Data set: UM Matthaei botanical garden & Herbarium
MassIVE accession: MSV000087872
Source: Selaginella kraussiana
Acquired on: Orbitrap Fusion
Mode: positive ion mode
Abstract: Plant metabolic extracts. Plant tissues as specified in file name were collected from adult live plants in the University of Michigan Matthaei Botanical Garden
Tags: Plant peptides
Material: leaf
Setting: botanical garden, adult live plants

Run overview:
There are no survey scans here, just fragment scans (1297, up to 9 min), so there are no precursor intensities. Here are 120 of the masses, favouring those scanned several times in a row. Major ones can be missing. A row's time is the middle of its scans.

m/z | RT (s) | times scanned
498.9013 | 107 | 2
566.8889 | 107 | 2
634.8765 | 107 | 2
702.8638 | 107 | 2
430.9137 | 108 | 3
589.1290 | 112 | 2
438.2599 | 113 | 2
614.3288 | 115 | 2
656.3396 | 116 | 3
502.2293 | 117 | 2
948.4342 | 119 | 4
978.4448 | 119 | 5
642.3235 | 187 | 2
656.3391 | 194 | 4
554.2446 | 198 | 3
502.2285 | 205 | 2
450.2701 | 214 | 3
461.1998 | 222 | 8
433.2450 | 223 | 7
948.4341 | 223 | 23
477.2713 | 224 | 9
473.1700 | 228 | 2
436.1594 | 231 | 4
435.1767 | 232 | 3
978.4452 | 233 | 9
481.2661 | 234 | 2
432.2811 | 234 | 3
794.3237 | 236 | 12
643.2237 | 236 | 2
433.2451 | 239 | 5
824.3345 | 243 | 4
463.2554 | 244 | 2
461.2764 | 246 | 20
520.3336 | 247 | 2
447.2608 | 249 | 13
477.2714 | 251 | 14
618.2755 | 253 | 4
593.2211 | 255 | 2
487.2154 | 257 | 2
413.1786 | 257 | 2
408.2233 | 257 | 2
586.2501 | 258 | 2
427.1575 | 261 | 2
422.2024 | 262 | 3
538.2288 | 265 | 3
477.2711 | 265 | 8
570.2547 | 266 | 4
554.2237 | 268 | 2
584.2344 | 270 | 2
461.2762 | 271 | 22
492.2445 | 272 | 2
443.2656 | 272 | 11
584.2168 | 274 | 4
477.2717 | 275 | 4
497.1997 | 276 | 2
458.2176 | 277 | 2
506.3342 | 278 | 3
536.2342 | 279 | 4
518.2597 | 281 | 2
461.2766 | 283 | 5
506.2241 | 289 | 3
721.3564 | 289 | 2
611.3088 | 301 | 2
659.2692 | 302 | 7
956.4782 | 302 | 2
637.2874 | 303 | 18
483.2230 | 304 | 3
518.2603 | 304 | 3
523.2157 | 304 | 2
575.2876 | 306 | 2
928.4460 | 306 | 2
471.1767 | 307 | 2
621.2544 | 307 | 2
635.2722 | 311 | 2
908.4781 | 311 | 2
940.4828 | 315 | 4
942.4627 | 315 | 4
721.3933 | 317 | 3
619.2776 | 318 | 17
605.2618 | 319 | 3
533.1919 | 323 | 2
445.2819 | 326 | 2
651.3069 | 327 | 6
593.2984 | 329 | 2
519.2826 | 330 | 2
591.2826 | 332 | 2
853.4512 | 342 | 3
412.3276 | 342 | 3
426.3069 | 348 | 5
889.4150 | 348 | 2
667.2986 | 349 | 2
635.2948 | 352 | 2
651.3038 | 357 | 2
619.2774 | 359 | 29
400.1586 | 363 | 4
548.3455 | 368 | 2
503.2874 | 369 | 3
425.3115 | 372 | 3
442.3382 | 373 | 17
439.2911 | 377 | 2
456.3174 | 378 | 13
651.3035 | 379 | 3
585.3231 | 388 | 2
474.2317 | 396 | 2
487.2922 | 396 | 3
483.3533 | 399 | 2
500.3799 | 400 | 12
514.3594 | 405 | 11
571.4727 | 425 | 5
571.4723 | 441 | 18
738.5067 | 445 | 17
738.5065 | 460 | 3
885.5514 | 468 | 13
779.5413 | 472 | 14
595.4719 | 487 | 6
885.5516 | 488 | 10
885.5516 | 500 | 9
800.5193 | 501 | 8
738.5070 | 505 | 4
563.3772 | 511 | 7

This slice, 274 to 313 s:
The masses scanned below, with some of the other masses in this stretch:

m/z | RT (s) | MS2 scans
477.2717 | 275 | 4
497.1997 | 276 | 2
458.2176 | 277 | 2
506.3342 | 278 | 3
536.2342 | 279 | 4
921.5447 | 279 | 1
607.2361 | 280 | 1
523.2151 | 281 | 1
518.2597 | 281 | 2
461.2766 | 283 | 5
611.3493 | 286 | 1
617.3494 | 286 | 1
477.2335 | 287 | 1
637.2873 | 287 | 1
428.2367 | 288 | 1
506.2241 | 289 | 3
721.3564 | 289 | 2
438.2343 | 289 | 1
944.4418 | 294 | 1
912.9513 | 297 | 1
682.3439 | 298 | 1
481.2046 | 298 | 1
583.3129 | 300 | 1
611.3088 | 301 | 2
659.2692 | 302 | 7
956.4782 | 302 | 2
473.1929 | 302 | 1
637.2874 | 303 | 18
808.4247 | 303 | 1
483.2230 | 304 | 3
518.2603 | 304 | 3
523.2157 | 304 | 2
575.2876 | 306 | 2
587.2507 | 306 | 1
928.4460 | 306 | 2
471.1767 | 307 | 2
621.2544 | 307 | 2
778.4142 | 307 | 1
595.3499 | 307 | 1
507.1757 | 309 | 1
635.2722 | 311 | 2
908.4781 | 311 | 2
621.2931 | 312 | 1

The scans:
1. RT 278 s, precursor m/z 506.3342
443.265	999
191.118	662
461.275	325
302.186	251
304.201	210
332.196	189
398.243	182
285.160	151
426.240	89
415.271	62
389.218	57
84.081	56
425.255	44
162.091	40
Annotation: Losses from the precursor: C2H7N to 461.275. Low-mass fragments fit 84.081 C5H10N+.

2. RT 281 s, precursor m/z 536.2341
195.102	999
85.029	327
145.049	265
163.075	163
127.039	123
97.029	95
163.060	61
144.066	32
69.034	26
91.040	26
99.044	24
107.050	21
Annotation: [M+NH4]+ of C23H34O13; a weak lead is C=CCc1cc(OC)c(OC2OC(COC3OC(CO)C(O)C(O)C3O)C(O)C(O)C2O)c(OC)c1 or something close to it.
Peaks:
- 85.029: C4H5O2+
- 97.029: C5H5O2+
- 127.039: C6H7O3+
- 145.049: C6H9O4+
- 163.060: C6H11O5+
- 163.075: C10H11O2+
- 195.102: C11H15O3+
Possible structures for C23H34O13 [M+NH4]+ (probability):
- C=CCc1cc(OC)c(OC2OC(COC3OC(CO)C(O)C(O)C3O)C(O)C(O)C2O)c(OC)c1 (0.23)
- not listed (0.77)

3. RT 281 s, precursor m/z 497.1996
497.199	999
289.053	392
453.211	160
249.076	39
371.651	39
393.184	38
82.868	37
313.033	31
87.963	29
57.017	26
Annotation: Best ion formula, uncertain: C22H34NaO11+.
Peaks:
- 249.076: C13H13O5+
- 289.053: C9H14NaO9+
- 453.211: C21H34NaO9+ loss of CO2
- 497.199: C22H34NaO11+ precursor

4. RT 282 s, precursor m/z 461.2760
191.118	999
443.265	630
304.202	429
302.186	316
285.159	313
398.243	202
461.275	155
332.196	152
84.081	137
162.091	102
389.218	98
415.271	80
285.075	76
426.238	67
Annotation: [M+H]+ of C24H36N4O5; a weak lead is CCC(C)C1NC(=O)C(N)Cc2cc(ccc2OC)C=CNC(=O)C(C(C)(O)CC)NC1=O or something close to it. Likely class: Polypeptides.
Peaks:
- 84.081: C5H10N+
- 162.091: C10H12NO+
- 191.118: C11H15N2O+
- 285.159: C17H21N2O2+ loss of C7H16N2O3
- 302.186: C17H24N3O2+ loss of C7H13NO3
- 304.202: C17H26N3O2+ loss of C7H11NO3
- 332.196: C18H26N3O3+ loss of C6H11NO2
- 389.218: C20H29N4O4+ loss of C4H8O
- 398.243: C23H32N3O3+ loss of CH5NO2
- 415.271: C23H35N4O3+ loss of CH2O2
- 426.238: C24H32N3O4+ loss of H2O + NH3
- 443.265: C24H35N4O4+ loss of H2O
- 461.275: C24H37N4O5+ precursor
Possible structures for C24H36N4O5 [M+H]+ (probability):
- CCC(C)C1NC(=O)C(N)Cc2cc(ccc2OC)C=CNC(=O)C(C(C)(O)CC)NC1=O (0.41)
- not listed (0.59)

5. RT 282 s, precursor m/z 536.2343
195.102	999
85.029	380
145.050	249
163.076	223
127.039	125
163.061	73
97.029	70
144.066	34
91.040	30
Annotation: [M+NH4]+ of C23H34O13; a weak lead is C=CCc1cc(OC)c(OC2OC(COC3OC(CO)C(O)C(O)C3O)C(O)C(O)C2O)c(OC)c1 or something close to it.
Peaks:
- 85.029: C4H5O2+
- 97.029: C5H5O2+
- 127.039: C6H7O3+
- 145.050: C6H9O4+
- 163.061: C6H11O5+
- 163.076: C10H11O2+
- 195.102: C11H15O3+
Possible structures for C23H34O13 [M+NH4]+ (probability):
- C=CCc1cc(OC)c(OC2OC(COC3OC(CO)C(O)C(O)C3O)C(O)C(O)C2O)c(OC)c1 (0.23)
- not listed (0.77)

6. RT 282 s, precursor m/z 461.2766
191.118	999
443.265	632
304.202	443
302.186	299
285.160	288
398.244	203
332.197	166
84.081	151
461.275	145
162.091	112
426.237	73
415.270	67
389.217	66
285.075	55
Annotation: [M+H]+ of C24H36N4O5; a weak lead is CCC(C)C1NC(=O)C(N)Cc2cc(ccc2OC)C=CNC(=O)C(C(C)(O)CC)NC1=O or something close to it. Likely class: Polypeptides.
Peaks:
- 84.081: C5H10N+
- 162.091: C10H12NO+
- 191.118: C11H15N2O+
- 285.160: C17H21N2O2+ loss of C7H16N2O3
- 302.186: C17H24N3O2+ loss of C7H13NO3
- 304.202: C17H26N3O2+ loss of C7H11NO3
- 332.197: C18H26N3O3+ loss of C6H11NO2
- 389.217: C20H29N4O4+ loss of C4H8O
- 398.244: C23H32N3O3+ loss of CH5NO2
- 415.270: C23H35N4O3+ loss of CH2O2
- 426.237: C24H32N3O4+ loss of H2O + NH3
- 443.265: C24H35N4O4+ loss of H2O
- 461.275: C24H37N4O5+ precursor
Possible structures for C24H36N4O5 [M+H]+ (probability):
- CCC(C)C1NC(=O)C(N)Cc2cc(ccc2OC)C=CNC(=O)C(C(C)(O)CC)NC1=O (0.41)
- not listed (0.59)

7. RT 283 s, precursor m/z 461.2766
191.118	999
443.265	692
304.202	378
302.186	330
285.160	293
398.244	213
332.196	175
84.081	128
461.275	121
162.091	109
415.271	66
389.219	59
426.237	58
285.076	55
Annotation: [M+H]+ of C24H36N4O5; a weak lead is CCC(C)C1NC(=O)C(N)Cc2cc(ccc2OC)C=CNC(=O)C(C(C)(O)CC)NC1=O or something close to it. Likely class: Polypeptides.
Peaks:
- 84.081: C5H10N+
- 162.091: C10H12NO+
- 191.118: C11H15N2O+
- 285.160: C17H21N2O2+ loss of C7H16N2O3
- 302.186: C17H24N3O2+ loss of C7H13NO3
- 304.202: C17H26N3O2+ loss of C7H11NO3
- 332.196: C18H26N3O3+ loss of C6H11NO2
- 389.219: C20H29N4O4+ loss of C4H8O
- 398.244: C23H32N3O3+ loss of CH5NO2
- 415.271: C23H35N4O3+ loss of CH2O2
- 426.237: C24H32N3O4+ loss of H2O + NH3
- 443.265: C24H35N4O4+ loss of H2O
- 461.275: C24H37N4O5+ precursor
Possible structures for C24H36N4O5 [M+H]+ (probability):
- CCC(C)C1NC(=O)C(N)Cc2cc(ccc2OC)C=CNC(=O)C(C(C)(O)CC)NC1=O (0.41)
- not listed (0.59)

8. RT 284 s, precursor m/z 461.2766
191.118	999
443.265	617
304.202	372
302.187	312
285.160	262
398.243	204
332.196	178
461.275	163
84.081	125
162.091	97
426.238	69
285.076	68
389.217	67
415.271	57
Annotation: [M+H]+ of C24H36N4O5; a weak lead is CCC(C)C1NC(=O)C(N)Cc2cc(ccc2OC)C=CNC(=O)C(C(C)(O)CC)NC1=O or something close to it. Likely class: Polypeptides.
Peaks:
- 84.081: C5H10N+
- 162.091: C10H12NO+
- 191.118: C11H15N2O+
- 285.160: C17H21N2O2+ loss of C7H16N2O3
- 302.187: C17H24N3O2+ loss of C7H13NO3
- 304.202: C17H26N3O2+ loss of C7H11NO3
- 332.196: C18H26N3O3+ loss of C6H11NO2
- 389.217: C20H29N4O4+ loss of C4H8O
- 398.243: C23H32N3O3+ loss of CH5NO2
- 415.271: C23H35N4O3+ loss of CH2O2
- 426.238: C24H32N3O4+ loss of H2O + NH3
- 443.265: C24H35N4O4+ loss of H2O
- 461.275: C24H37N4O5+ precursor
Possible structures for C24H36N4O5 [M+H]+ (probability):
- CCC(C)C1NC(=O)C(N)Cc2cc(ccc2OC)C=CNC(=O)C(C(C)(O)CC)NC1=O (0.41)
- not listed (0.59)

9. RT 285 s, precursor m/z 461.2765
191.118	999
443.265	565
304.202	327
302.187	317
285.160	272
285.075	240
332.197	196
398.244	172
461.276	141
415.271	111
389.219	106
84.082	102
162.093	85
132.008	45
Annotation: [M+H]+ of C24H36N4O5; a weak lead is CCC(C)C1NC(=O)C(N)Cc2cc(ccc2OC)C=CNC(=O)C(C(C)(O)CC)NC1=O or something close to it. Likely class: Polypeptides.
Peaks:
- 84.082: C5H10N+
- 191.118: C11H15N2O+
- 285.160: C17H21N2O2+ loss of C7H16N2O3
- 302.187: C17H24N3O2+ loss of C7H13NO3
- 304.202: C17H26N3O2+ loss of C7H11NO3
- 332.197: C18H26N3O3+ loss of C6H11NO2
- 389.219: C20H29N4O4+ loss of C4H8O
- 398.244: C23H32N3O3+ loss of CH5NO2
- 415.271: C23H35N4O3+ loss of CH2O2
- 443.265: C24H35N4O4+ loss of H2O
- 461.276: C24H37N4O5+ precursor
Possible structures for C24H36N4O5 [M+H]+ (probability):
- CCC(C)C1NC(=O)C(N)Cc2cc(ccc2OC)C=CNC(=O)C(C(C)(O)CC)NC1=O (0.41)
- not listed (0.59)

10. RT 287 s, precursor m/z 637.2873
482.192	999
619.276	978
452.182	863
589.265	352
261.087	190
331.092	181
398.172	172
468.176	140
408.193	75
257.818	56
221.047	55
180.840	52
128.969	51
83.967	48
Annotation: Losses from the precursor: H2O to 619.276. Ranked ion formulas (unconfirmed): C34H42FN4O5S+, score 0.78; C33H41N4O9+, score 0.21. If right, neutral C34H41FN4O5S, [M+H]+. If C34H42FN4O5S+: peaks explained: 619.276 C34H40FN4O4S+, 589.265 C33H38FN4O3S+, 482.192 C26H29FN3O3S+, 468.176 C25H27FN3O3S+.

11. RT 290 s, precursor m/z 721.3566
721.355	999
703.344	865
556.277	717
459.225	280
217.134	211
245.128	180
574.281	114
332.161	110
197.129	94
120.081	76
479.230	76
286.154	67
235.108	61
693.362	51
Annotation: Best ion formula, uncertain: C37H49N6O9+.
Peaks:
- 120.081: C8H10N+
- 197.129: C10H17N2O2+
- 217.134: C13H17N2O+
- 235.108: C12H15N2O3+
- 245.128: C14H17N2O2+
- 332.161: C17H22N3O4+
- 459.225: C23H31N4O6+
- 556.277: C28H38N5O7+ loss of C9H11NO2
- 693.362: C36H49N6O8+ loss of CO
- 703.344: C37H47N6O8+ loss of H2O
- 721.355: C37H49N6O9+ precursor

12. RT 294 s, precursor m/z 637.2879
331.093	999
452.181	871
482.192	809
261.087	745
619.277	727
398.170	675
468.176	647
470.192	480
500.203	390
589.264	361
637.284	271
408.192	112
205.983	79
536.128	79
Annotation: Losses from the precursor: H2O to 619.277. Ranked ion formulas (unconfirmed): C33H41N4O9+, score 0.09.

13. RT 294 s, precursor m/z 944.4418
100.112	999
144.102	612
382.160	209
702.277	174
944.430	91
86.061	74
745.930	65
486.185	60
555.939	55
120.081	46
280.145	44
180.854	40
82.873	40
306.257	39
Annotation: Low-mass fragments fit 100.112 C6H14N+, 86.061 C4H8NO+.

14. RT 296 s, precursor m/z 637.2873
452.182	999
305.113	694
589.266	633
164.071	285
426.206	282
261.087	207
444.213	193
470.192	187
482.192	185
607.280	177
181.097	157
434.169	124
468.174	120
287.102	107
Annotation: Losses from the precursor: CH2O to 607.280. Ranked ion formulas (unconfirmed): C33H41N4O9+, score 0.15.

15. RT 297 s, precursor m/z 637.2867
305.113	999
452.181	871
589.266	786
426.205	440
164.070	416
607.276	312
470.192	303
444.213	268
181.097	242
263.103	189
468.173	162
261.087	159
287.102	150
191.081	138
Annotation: Losses from the precursor: CH2O to 607.276. Ranked ion formulas (unconfirmed): C33H41N4O9+, score 0.16.

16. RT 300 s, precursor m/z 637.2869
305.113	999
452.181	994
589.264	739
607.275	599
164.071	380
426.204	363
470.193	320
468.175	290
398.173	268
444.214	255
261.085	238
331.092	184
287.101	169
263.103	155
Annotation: Losses from the precursor: CH2O to 607.275. Ranked ion formulas (unconfirmed): C33H41N4O9+, score 0.14.

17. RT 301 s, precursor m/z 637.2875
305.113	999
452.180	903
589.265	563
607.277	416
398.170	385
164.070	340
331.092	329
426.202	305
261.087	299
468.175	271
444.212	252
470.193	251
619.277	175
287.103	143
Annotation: Losses from the precursor: H2O to 619.277, CH2O to 607.277. Ranked ion formulas (unconfirmed): C33H41N4O9+, score 0.12.

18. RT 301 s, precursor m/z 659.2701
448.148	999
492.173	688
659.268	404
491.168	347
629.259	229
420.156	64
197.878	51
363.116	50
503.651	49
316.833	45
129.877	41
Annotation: Likely formula C35H38N4O9 ([M+H]+, ion C35H39N4O9+). Likely class: Tetrapyrroles and derivatives. A better scan would help confirm this.
Peaks:
- 363.116: C12H19N4O9+
- 420.156: C23H22N3O5+
- 491.168: C26H25N3O7+•
- 629.259: C34H37N4O8+ loss of CH2O
- 659.268: C35H39N4O9+ precursor
Possible structures for C35H38N4O9 [M+H]+ (probability):
- COC(=O)C1C(=O)c2c([nH]c(Cc3[nH]c(C=O)c(C)c3CCO)c2C)C1c1[nH]c(C=C2NC(=O)C(C3CO3)=C2C)c(C)c1CCC(=O)O (in silico) (0.13)
- not listed (0.87)

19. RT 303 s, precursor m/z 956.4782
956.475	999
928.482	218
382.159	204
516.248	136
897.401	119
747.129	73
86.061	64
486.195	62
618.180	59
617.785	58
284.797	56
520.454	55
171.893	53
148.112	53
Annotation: Losses from the precursor: CO to 928.482. Low-mass fragments fit 148.112 C10H14N+, 86.061 C4H8NO+.

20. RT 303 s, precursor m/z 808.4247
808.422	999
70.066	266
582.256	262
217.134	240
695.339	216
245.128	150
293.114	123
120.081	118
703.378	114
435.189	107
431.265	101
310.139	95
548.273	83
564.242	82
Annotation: Low-mass fragments fit 120.081 C8H10N+, 70.066 C4H8N+. Often a marker: 120.081 (phenylalanine immonium), 70.066 (proline immonium); isomers are possible.

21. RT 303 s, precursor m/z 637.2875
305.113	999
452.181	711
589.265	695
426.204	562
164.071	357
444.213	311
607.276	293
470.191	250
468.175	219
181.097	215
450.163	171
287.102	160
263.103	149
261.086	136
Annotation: Losses from the precursor: CH2O to 607.276. Ranked ion formulas (unconfirmed): C33H41N4O9+, score 0.15.

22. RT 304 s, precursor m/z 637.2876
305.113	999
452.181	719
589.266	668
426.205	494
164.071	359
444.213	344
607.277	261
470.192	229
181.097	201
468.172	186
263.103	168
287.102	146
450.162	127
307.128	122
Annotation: Best ion formula, uncertain: C33H41N4O9+. A better scan would help confirm this.
Peaks:
- 164.071: C9H10NO2+
- 181.097: C9H13N2O2+
- 263.103: C13H15N2O4+
- 287.102: C15H15N2O4+
- 305.113: C15H17N2O5+
- 307.128: C15H19N2O5+
- 444.213: C23H30N3O6+ loss of C10H11NO3
- 450.162: C21H26N2O9+•
- 452.181: C24H26N3O6+ loss of C9H15NO3
- 470.192: C24H28N3O7+ loss of C9H13NO2
- 589.266: C32H37N4O7+ loss of CH4O2
- 607.277: C32H39N4O8+ loss of CH2O

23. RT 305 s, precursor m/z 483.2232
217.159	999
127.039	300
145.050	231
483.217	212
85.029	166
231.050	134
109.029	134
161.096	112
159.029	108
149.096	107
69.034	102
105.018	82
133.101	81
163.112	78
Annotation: Likely formula C24H34O10 ([M+H]+, ion C24H35O10+). Likely class: Prenol lipids.
Peaks:
- 69.034: C4H5O+
- 85.029: C4H5O2+
- 105.018: C3H5O4+
- 109.029: C6H5O2+
- 127.039: C6H7O3+
- 133.101: C10H13+
- 145.050: C6H9O4+
- 149.096: C10H13O+
- 159.029: C6H7O5+
- 161.096: C11H13O+
- 163.112: C11H15O+
- 217.159: C15H21O+
- 231.050: C9H11O7+

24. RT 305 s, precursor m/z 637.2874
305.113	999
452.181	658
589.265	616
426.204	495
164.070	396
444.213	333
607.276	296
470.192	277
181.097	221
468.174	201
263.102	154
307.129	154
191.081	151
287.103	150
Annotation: Best ion formula, uncertain: C33H41N4O9+. A better scan would help confirm this.
Peaks:
- 164.070: C9H10NO2+
- 181.097: C9H13N2O2+
- 191.081: C10H11N2O2+
- 263.102: C13H15N2O4+
- 287.103: C15H15N2O4+
- 305.113: C15H17N2O5+
- 307.129: C15H19N2O5+
- 444.213: C23H30N3O6+ loss of C10H11NO3
- 452.181: C24H26N3O6+ loss of C9H15NO3
- 470.192: C24H28N3O7+ loss of C9H13NO2
- 589.265: C32H37N4O7+ loss of CH4O2
- 607.276: C32H39N4O8+ loss of CH2O

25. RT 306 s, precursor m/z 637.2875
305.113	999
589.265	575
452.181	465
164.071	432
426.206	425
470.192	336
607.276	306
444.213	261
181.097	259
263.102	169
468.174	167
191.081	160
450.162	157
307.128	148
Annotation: Best ion formula, uncertain: C33H41N4O9+. A better scan would help confirm this.
Peaks:
- 164.071: C9H10NO2+
- 181.097: C9H13N2O2+
- 191.081: C10H11N2O2+
- 263.102: C13H15N2O4+
- 305.113: C15H17N2O5+
- 307.128: C15H19N2O5+
- 426.206: C28H28NO3+
- 444.213: C23H30N3O6+ loss of C10H11NO3
- 450.162: C21H26N2O9+•
- 452.181: C24H26N3O6+ loss of C9H15NO3
- 470.192: C24H28N3O7+ loss of C9H13NO2
- 589.265: C32H37N4O7+ loss of CH4O2
- 607.276: C32H39N4O8+ loss of CH2O

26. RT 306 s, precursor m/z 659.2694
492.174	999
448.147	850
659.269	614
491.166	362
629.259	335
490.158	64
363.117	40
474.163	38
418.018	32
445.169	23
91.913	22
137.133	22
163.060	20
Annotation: Best ion formula, uncertain: C35H39N4O9+. A better scan would help confirm this.

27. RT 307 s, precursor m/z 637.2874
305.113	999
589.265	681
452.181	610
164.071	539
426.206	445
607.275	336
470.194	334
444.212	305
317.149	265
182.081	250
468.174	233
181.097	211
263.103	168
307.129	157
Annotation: Losses from the precursor: CH2O to 607.275. Ranked ion formulas (unconfirmed): C33H41N4O9+, score 0.14.

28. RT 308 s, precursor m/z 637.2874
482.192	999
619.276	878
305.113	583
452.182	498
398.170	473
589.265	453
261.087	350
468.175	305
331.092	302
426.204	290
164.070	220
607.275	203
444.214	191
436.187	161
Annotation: Best ion formula, uncertain: C33H41N4O9+. A better scan would help confirm this.
Peaks:
- 164.070: C9H10NO2+
- 261.087: C13H13N2O4+
- 305.113: C15H17N2O5+
- 331.092: C16H15N2O6+
- 398.170: C21H24N3O5+
- 426.204: C23H28N3O5+
- 436.187: C24H26N3O5+
- 444.214: C23H30N3O6+ loss of C10H11NO3
- 452.182: C24H26N3O6+ loss of C9H15NO3
- 468.175: C24H26N3O7+ loss of C9H15NO2
- 482.192: C25H28N3O7+ loss of C8H13NO2
- 589.265: C32H37N4O7+ loss of CH4O2
- 607.275: C32H39N4O8+ loss of CH2O
- 619.276: C33H39N4O8+ loss of H2O

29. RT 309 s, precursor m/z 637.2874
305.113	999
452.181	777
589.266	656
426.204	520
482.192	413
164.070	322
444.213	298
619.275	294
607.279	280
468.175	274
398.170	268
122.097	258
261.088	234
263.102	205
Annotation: Best ion formula, uncertain: C33H41N4O9+. A better scan would help confirm this.
Peaks:
- 122.097: C8H12N+
- 164.070: C9H10NO2+
- 261.088: C13H13N2O4+
- 263.102: C13H15N2O4+
- 305.113: C15H17N2O5+
- 398.170: C21H24N3O5+
- 444.213: C23H30N3O6+ loss of C10H11NO3
- 452.181: C24H26N3O6+ loss of C9H15NO3
- 468.175: C24H26N3O7+ loss of C9H15NO2
- 482.192: C25H28N3O7+ loss of C8H13NO2
- 589.266: C32H37N4O7+ loss of CH4O2
- 607.279: C32H39N4O8+ loss of CH2O
- 619.275: C33H39N4O8+ loss of H2O

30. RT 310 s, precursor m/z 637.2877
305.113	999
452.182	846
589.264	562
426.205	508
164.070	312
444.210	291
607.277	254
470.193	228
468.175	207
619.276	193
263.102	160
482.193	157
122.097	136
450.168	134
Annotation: Likely formula C33H40N4O9 ([M+H]+, ion C33H41N4O9+). A better scan would help confirm this.
Peaks:
- 122.097: C8H12N+
- 164.070: C9H10NO2+
- 263.102: C13H15N2O4+
- 305.113: C15H17N2O5+
- 452.182: C24H26N3O6+ loss of C9H15NO3
- 468.175: C24H26N3O7+ loss of C9H15NO2
- 470.193: C24H28N3O7+ loss of C9H13NO2
- 482.193: C25H28N3O7+ loss of C8H13NO2
- 589.264: C32H37N4O7+ loss of CH4O2
- 607.277: C32H39N4O8+ loss of CH2O
- 619.276: C33H39N4O8+ loss of H2O

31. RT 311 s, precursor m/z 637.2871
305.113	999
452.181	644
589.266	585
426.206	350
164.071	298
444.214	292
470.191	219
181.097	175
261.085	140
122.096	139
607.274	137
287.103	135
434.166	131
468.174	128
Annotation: Likely formula C33H40N4O9 ([M+H]+, ion C33H41N4O9+). Likely class: Tetrapyrroles and derivatives. A better scan would help confirm this.
Peaks:
- 122.096: C8H12N+
- 164.071: C9H10NO2+
- 181.097: C9H13N2O2+
- 261.085: C10H15NO7+•
- 287.103: C15H15N2O4+
- 305.113: C15H17N2O5+
- 426.206: C28H28NO3+
- 444.214: C23H30N3O6+ loss of C10H11NO3
- 452.181: C24H26N3O6+ loss of C9H15NO3
- 470.191: C24H28N3O7+ loss of C9H13NO2
- 589.266: C32H37N4O7+ loss of CH4O2
- 607.274: C32H39N4O8+ loss of CH2O

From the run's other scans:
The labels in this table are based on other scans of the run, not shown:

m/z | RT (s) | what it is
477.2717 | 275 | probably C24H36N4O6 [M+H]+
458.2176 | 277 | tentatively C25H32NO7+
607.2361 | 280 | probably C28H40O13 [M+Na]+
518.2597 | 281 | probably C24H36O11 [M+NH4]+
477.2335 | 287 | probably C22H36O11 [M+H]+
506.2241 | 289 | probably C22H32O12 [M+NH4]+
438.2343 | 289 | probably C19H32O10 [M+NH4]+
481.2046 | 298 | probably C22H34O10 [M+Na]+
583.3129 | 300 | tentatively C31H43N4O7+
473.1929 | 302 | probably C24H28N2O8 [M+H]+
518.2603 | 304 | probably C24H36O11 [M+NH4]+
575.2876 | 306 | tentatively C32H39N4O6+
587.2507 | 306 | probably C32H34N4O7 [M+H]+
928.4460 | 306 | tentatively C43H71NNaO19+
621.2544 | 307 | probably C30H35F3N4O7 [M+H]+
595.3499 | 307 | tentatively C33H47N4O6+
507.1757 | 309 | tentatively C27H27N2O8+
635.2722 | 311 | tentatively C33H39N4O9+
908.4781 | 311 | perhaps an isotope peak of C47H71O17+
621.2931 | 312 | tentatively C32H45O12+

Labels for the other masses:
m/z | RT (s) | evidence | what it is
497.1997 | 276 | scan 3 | tentatively C22H34NaO11+
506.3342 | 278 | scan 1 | unlabelled
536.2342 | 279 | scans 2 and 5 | tentatively C=CCc1cc(OC)c(OC2OC(COC3OC(CO)C(O)C(O)C3O)C(O)C(O)C2O)c(OC)c1 or an isomer, C23H34O13 [M+NH4]+
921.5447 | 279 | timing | probably [2M+H]+ of the molecule that gives 461.2766 (C24H36N4O5)
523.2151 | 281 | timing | probably [M+Na]+ of the molecule that gives 518.2597 (C24H36O11)
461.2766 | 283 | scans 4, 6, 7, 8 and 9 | tentatively CCC(C)C1NC(=O)C(N)Cc2cc(ccc2OC)C=CNC(=O)C(C(C)(O)CC)NC1=O or an isomer, C24H36N4O5 [M+H]+
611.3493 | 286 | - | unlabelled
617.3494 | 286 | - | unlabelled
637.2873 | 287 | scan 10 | unlabelled
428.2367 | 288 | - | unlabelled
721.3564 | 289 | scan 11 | tentatively C37H49N6O9+
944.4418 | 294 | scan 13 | unlabelled
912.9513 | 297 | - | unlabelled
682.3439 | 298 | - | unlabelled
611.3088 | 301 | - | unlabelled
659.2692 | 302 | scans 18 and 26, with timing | probably C35H38N4O9 [M+H]+, though it may just be [M+Na]+ of the molecule that gives 637.2874 (C33H40N4O9)
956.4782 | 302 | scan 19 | unlabelled
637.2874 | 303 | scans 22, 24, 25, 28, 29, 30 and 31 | probably C33H40N4O9 [M+H]+
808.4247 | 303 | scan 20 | unlabelled
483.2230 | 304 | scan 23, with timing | probably [M+H-H2O]+ of the molecule that gives 518.2603 (C24H36O11)
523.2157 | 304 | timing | probably [M+Na]+ of the molecule that gives 518.2603 (C24H36O11)
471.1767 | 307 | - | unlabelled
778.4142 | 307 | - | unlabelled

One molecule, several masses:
- At 281 s, 2 masses probably come from one molecule, C24H36O11: 518.2597 [M+NH4]+ and 523.2151 [M+Na]+.
- At 283 s, 2 masses probably come from one molecule, tentatively CCC(C)C1NC(=O)C(N)Cc2cc(ccc2OC)C=CNC(=O)C(C(C)(O)CC)NC1=O or an isomer (C24H36N4O5): 461.2766 [M+H]+ and 921.5447 [2M+H]+.
- At 304 s, 3 masses probably come from one molecule, C24H36O11: 518.2603 [M+NH4]+, 523.2157 [M+Na]+ and 483.2230 [M+H-H2O]+.